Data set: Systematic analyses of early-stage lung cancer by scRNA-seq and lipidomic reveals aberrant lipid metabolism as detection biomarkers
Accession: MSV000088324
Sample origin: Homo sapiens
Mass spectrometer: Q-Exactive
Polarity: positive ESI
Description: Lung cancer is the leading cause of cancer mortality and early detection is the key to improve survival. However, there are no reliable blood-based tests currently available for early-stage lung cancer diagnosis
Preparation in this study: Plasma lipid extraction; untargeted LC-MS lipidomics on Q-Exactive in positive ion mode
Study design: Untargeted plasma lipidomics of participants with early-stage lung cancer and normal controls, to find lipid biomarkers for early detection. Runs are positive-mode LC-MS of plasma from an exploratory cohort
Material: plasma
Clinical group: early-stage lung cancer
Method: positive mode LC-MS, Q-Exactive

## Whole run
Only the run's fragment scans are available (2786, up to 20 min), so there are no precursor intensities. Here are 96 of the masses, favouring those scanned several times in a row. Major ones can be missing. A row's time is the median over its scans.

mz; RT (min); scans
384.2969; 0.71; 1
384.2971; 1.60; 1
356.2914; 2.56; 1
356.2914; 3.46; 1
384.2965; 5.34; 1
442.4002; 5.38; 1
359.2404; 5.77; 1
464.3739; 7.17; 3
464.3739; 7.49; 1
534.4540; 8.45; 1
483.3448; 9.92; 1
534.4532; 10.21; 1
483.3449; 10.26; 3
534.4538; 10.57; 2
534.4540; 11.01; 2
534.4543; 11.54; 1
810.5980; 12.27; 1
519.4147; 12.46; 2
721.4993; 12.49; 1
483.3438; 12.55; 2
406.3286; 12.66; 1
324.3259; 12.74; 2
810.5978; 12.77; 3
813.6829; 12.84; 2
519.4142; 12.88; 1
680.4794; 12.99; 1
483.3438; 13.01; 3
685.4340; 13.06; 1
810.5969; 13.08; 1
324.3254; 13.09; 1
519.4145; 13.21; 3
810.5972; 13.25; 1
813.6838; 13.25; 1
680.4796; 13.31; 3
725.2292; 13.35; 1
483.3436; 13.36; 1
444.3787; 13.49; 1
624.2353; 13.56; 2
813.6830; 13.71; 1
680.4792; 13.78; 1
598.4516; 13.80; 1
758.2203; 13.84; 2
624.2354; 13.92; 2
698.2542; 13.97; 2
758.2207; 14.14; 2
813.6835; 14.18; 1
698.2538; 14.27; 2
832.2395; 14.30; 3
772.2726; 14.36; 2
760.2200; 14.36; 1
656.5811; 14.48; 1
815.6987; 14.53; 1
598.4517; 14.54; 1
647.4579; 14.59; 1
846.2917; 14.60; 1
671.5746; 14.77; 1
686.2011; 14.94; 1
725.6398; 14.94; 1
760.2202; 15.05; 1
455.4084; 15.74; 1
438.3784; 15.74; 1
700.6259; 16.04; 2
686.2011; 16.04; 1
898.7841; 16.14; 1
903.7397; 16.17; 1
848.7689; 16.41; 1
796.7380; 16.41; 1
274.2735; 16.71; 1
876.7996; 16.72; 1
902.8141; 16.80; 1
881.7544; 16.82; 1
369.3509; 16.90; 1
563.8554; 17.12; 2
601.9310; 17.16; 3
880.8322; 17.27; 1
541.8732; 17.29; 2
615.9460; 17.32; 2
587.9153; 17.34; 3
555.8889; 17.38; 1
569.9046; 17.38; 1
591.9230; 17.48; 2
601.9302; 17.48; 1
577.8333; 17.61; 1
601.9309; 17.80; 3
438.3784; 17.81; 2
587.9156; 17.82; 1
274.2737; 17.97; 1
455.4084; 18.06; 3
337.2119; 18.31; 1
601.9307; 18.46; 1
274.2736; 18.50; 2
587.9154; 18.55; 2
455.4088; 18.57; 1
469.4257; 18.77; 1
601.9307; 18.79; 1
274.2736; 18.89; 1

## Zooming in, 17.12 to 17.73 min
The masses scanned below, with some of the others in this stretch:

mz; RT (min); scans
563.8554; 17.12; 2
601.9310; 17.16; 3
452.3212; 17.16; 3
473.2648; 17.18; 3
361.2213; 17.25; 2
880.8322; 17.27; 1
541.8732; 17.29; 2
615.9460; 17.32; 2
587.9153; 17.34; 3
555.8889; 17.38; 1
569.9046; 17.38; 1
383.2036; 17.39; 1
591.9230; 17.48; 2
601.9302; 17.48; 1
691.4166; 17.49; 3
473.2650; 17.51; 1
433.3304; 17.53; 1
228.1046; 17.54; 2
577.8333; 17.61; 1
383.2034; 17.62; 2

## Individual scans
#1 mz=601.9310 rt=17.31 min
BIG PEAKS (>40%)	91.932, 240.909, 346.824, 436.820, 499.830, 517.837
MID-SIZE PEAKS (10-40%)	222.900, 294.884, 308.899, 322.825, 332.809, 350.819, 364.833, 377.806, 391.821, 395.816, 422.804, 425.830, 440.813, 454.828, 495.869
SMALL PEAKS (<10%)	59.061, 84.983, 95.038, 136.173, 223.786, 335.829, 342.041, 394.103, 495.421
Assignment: Reads as inorganic or metal-containing ion. Estimated probability 0.80.

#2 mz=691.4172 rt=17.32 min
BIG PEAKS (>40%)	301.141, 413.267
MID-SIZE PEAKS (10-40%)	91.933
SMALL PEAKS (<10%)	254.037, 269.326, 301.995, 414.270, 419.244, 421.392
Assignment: Likely formula C40H60O8 ([M+Na]+, ion C40H60NaO8+). Estimated probability 0.80.

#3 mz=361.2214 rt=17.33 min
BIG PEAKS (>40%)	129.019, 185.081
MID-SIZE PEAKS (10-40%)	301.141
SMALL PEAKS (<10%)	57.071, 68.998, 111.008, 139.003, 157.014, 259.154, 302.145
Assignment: [M+H]+ of C18H32O7; probably Tributyl citrate, CCCCOC(=O)CC(O)(CC(=O)OCCCC)C(=O)OCCCC or a near isomer. Estimated probability 0.89. Likely class: Carboxylic acids and derivatives.
Peak assignments: 259.154 = C13H23O5+; 185.081 = C9H13O4+; 157.014 = C6H5O5+; 129.019 = C5H5O4+; 111.008 = C5H3O3+; 68.998 = C3HO2+
Structure candidates for C18H32O7 [M+H]+, most likely first: 0.40 Tributyl citrate, CCCCOC(=O)CC(O)(CC(=O)OCCCC)C(=O)OCCCC; 0.05 tris(2-methylpropyl) 2-hydroxypropane-1,2,3-tricarboxylate, CC(C)COC(=O)CC(O)(CC(=O)OCC(C)C)C(=O)OCC(C)C; 0.55 none of these

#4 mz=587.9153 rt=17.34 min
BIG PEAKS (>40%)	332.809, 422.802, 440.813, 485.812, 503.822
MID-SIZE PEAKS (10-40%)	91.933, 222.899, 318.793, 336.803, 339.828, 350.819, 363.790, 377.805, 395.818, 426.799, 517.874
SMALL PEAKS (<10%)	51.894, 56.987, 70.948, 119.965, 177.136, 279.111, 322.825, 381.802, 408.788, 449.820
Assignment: Reads as inorganic or metal-containing ion. Estimated probability 0.80.

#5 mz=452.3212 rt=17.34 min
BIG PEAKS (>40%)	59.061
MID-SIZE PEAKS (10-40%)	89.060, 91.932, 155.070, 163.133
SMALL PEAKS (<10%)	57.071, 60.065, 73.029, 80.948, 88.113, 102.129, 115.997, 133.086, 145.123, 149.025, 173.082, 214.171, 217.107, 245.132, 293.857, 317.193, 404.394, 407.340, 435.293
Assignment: The ion is C22H46NO8+. Much of the strong signal is not assigned to this ion.

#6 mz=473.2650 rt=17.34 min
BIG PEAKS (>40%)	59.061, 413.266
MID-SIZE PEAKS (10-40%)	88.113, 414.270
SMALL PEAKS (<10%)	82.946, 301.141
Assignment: Low-mass fragments fit 88.113 C5H14N+, 59.061 C2H7N2+.

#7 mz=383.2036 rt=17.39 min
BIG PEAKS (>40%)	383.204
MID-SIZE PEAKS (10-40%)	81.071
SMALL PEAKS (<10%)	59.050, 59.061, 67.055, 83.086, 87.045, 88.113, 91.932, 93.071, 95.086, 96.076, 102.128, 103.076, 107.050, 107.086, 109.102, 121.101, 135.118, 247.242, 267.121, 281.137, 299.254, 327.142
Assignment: Likely Tributyl citrate, CCCCOC(=O)CC(O)(CC(=O)OCCCC)C(=O)OCCCC (C18H32O7, [M+Na]+). This scan alone may not settle the call. Estimated probability 0.74.
Peak assignments: 383.204 = precursor; 327.142 = C14H24NaO7+; 267.121 = C12H20NaO5+; 135.118 = C10H15+; 121.101 = C9H13+; 109.102 = C8H13+; 107.086 = C8H11+; 107.050 = C7H7O+; 103.076 = C5H11O2+; 95.086 = C7H11+; 93.071 = C7H9+; 87.045 = C4H7O2+; 83.086 = C6H11+; 81.071 = C6H9+; 67.055 = C5H7+; 59.050 = C3H7O+
Structure candidates for C18H32O7 [M+Na]+, most likely first: 0.74 Tributyl citrate, CCCCOC(=O)CC(O)(CC(=O)OCCCC)C(=O)OCCCC; 0.26 none of these

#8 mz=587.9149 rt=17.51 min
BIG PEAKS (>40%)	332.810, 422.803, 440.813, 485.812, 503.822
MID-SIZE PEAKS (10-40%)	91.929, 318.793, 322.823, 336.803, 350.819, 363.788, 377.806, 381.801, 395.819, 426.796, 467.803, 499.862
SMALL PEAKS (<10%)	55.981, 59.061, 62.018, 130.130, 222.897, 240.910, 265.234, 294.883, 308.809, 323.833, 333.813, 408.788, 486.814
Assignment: Reads as inorganic or metal-containing ion. Estimated probability 0.80.

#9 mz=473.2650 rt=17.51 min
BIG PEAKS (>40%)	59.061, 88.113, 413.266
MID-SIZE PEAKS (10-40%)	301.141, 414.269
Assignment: Low-mass fragments fit 88.113 C5H14N+, 59.061 C2H7N2+. Ranked ion formulas (unconfirmed): C26H37N2O6+, score 0.19.

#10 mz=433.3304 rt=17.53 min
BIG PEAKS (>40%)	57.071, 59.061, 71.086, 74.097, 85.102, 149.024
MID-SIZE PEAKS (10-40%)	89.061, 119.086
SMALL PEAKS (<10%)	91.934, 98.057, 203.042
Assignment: Likely formula C27H44O4 ([M+H]+, ion C27H45O4+). Estimated probability 0.88. Likely class: Benzene and substituted derivatives.
Peak assignments: 149.024 = C8H5O3+; 119.086 = C9H11+; 85.102 = C6H13+; 71.086 = C5H11+; 57.071 = C4H9+
Structure candidates for C27H44O4 [M+H]+, most likely first: 0.14 CC(C)CCCCCCCOC(=O)c1ccccc1C(=O)OCCCCCCC(C)C; 0.09 2-O-decyl 1-O-nonyl benzene-1,2-dicarboxylate, CCCCCCCCCCOC(=O)c1ccccc1C(=O)OCCCCCCCCC; 0.77 none of these

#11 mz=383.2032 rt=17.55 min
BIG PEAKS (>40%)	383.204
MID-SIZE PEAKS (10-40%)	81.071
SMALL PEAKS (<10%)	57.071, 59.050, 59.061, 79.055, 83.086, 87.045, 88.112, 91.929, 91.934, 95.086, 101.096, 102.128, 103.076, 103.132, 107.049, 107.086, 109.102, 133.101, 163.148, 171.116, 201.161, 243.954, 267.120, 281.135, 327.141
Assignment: Likely Tributyl citrate, CCCCOC(=O)CC(O)(CC(=O)OCCCC)C(=O)OCCCC (C18H32O7, [M+Na]+). This scan alone may not settle the call. Estimated probability 0.74.
Peak assignments: 383.204 = precursor; 327.141 = C14H24NaO7+; 281.135 = C13H22NaO5+; 267.120 = C12H20NaO5+; 163.148 = C12H19+; 133.101 = C10H13+; 109.102 = C8H13+; 107.086 = C8H11+; 107.049 = C7H7O+; 103.076 = C5H11O2+; 101.096 = C6H13O+; 95.086 = C7H11+; 87.045 = C4H7O2+; 83.086 = C6H11+; 81.071 = C6H9+; 79.055 = C6H7+; 59.050 = C3H7O+; 57.071 = C4H9+
Structure candidates for C18H32O7 [M+Na]+, most likely first: 0.74 Tributyl citrate, CCCCOC(=O)CC(O)(CC(=O)OCCCC)C(=O)OCCCC; 0.26 none of these

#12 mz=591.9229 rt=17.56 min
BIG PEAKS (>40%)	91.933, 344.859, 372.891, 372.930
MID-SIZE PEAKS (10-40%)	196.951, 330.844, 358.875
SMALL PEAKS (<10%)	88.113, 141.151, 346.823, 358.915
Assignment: Reads as inorganic or metal-containing ion. Estimated probability 0.80.

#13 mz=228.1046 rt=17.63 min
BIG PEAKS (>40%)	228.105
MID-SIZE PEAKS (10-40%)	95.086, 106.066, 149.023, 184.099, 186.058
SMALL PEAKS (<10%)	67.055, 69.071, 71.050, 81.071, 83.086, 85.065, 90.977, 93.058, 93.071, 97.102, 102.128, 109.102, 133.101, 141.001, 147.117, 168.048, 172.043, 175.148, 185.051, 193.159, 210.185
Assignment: Tentative composition C11H18NO2S+. The call may need more than this one scan. Estimated probability 0.75.
Peak assignments: 228.105 = precursor; 186.058 = C8H12NO2S+; 172.043 = C7H10NO2S+; 168.048 = C8H10NOS+; 141.001 = C6H5O2S+; 133.101 = C10H13+; 109.102 = C8H13+; 106.066 = C7H8N+; 97.102 = C7H13+; 95.086 = C7H11+; 83.086 = C6H11+; 81.071 = C6H9+; 69.071 = C5H9+; 67.055 = C5H7+

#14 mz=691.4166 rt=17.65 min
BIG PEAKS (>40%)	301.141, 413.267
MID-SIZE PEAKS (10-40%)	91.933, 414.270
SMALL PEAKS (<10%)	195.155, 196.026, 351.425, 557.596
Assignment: Likely formula C40H60O8 ([M+Na]+, ion C40H60NaO8+). This scan alone may not settle the call. Estimated probability 0.74.
Peak assignments: 301.141 = C16H22NaO4+
Structure candidates for C40H60O8 [M+Na]+, most likely first: 0.13 CCC(C)C(=O)c1c(O)c(CC=C(C)C)c(O)c(C(CCCCC(C)C)c2c(O)c(CC=C(C)C)c(O)c(C(O)C(C)CC)c2O)c1O (in silico); 0.87 none of these

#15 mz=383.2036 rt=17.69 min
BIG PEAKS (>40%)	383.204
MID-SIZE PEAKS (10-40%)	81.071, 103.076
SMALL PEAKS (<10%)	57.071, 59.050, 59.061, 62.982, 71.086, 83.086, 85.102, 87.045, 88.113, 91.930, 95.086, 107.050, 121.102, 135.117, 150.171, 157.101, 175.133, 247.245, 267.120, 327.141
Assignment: Likely Tributyl citrate, CCCCOC(=O)CC(O)(CC(=O)OCCCC)C(=O)OCCCC (C18H32O7, [M+Na]+). This scan alone may not settle the call. Estimated probability 0.74.
Peak assignments: 383.204 = precursor; 327.141 = C14H24NaO7+; 267.120 = C12H20NaO5+; 175.133 = C9H19O3+; 157.101 = C12H13+; 135.117 = C10H15+; 121.102 = C9H13+; 107.050 = C7H7O+; 103.076 = C5H11O2+; 95.086 = C7H11+; 87.045 = C4H7O2+; 85.102 = C6H13+; 83.086 = C6H11+; 81.071 = C6H9+; 71.086 = C5H11+; 59.050 = C3H7O+; 57.071 = C4H9+
Structure candidates for C18H32O7 [M+Na]+, most likely first: 0.74 Tributyl citrate, CCCCOC(=O)CC(O)(CC(=O)OCCCC)C(=O)OCCCC; 0.26 none of these

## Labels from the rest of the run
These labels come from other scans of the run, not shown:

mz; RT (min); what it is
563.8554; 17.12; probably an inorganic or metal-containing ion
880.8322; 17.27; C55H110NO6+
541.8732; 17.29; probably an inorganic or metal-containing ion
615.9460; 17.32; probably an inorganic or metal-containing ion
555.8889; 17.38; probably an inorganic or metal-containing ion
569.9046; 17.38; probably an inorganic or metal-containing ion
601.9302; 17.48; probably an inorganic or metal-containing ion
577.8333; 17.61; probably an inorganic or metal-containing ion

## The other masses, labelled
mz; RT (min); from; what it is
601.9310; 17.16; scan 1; probably an inorganic or metal-containing ion
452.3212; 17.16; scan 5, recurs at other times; probably C22H46NO8+ (the spectrum may be mixed) (perhaps background, or a peak's tail)
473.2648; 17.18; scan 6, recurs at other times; unlabelled (perhaps background, or a peak's tail)
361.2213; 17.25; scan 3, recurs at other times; likely Tributyl citrate or an isomer, C18H32O7 [M+H]+, usually a lab contaminant (perhaps background, or a peak's tail)
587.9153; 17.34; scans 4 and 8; probably an inorganic or metal-containing ion
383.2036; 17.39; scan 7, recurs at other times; likely Tributyl citrate, C18H32O7 [M+Na]+, usually a lab contaminant (perhaps background, or a peak's tail)
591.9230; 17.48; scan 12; probably an inorganic or metal-containing ion
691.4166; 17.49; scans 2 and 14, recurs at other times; probably C40H60O8 [M+Na]+ (perhaps background, or a peak's tail)
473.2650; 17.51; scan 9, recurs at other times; unlabelled (perhaps background, or a peak's tail)
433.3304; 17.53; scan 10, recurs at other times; probably C27H44O4 [M+H]+ (perhaps background, or a peak's tail)
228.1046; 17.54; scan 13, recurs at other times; tentatively C11H18NO2S+ (perhaps background, or a peak's tail)
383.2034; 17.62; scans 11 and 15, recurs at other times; likely Tributyl citrate, C18H32O7 [M+Na]+, usually a lab contaminant (perhaps background, or a peak's tail)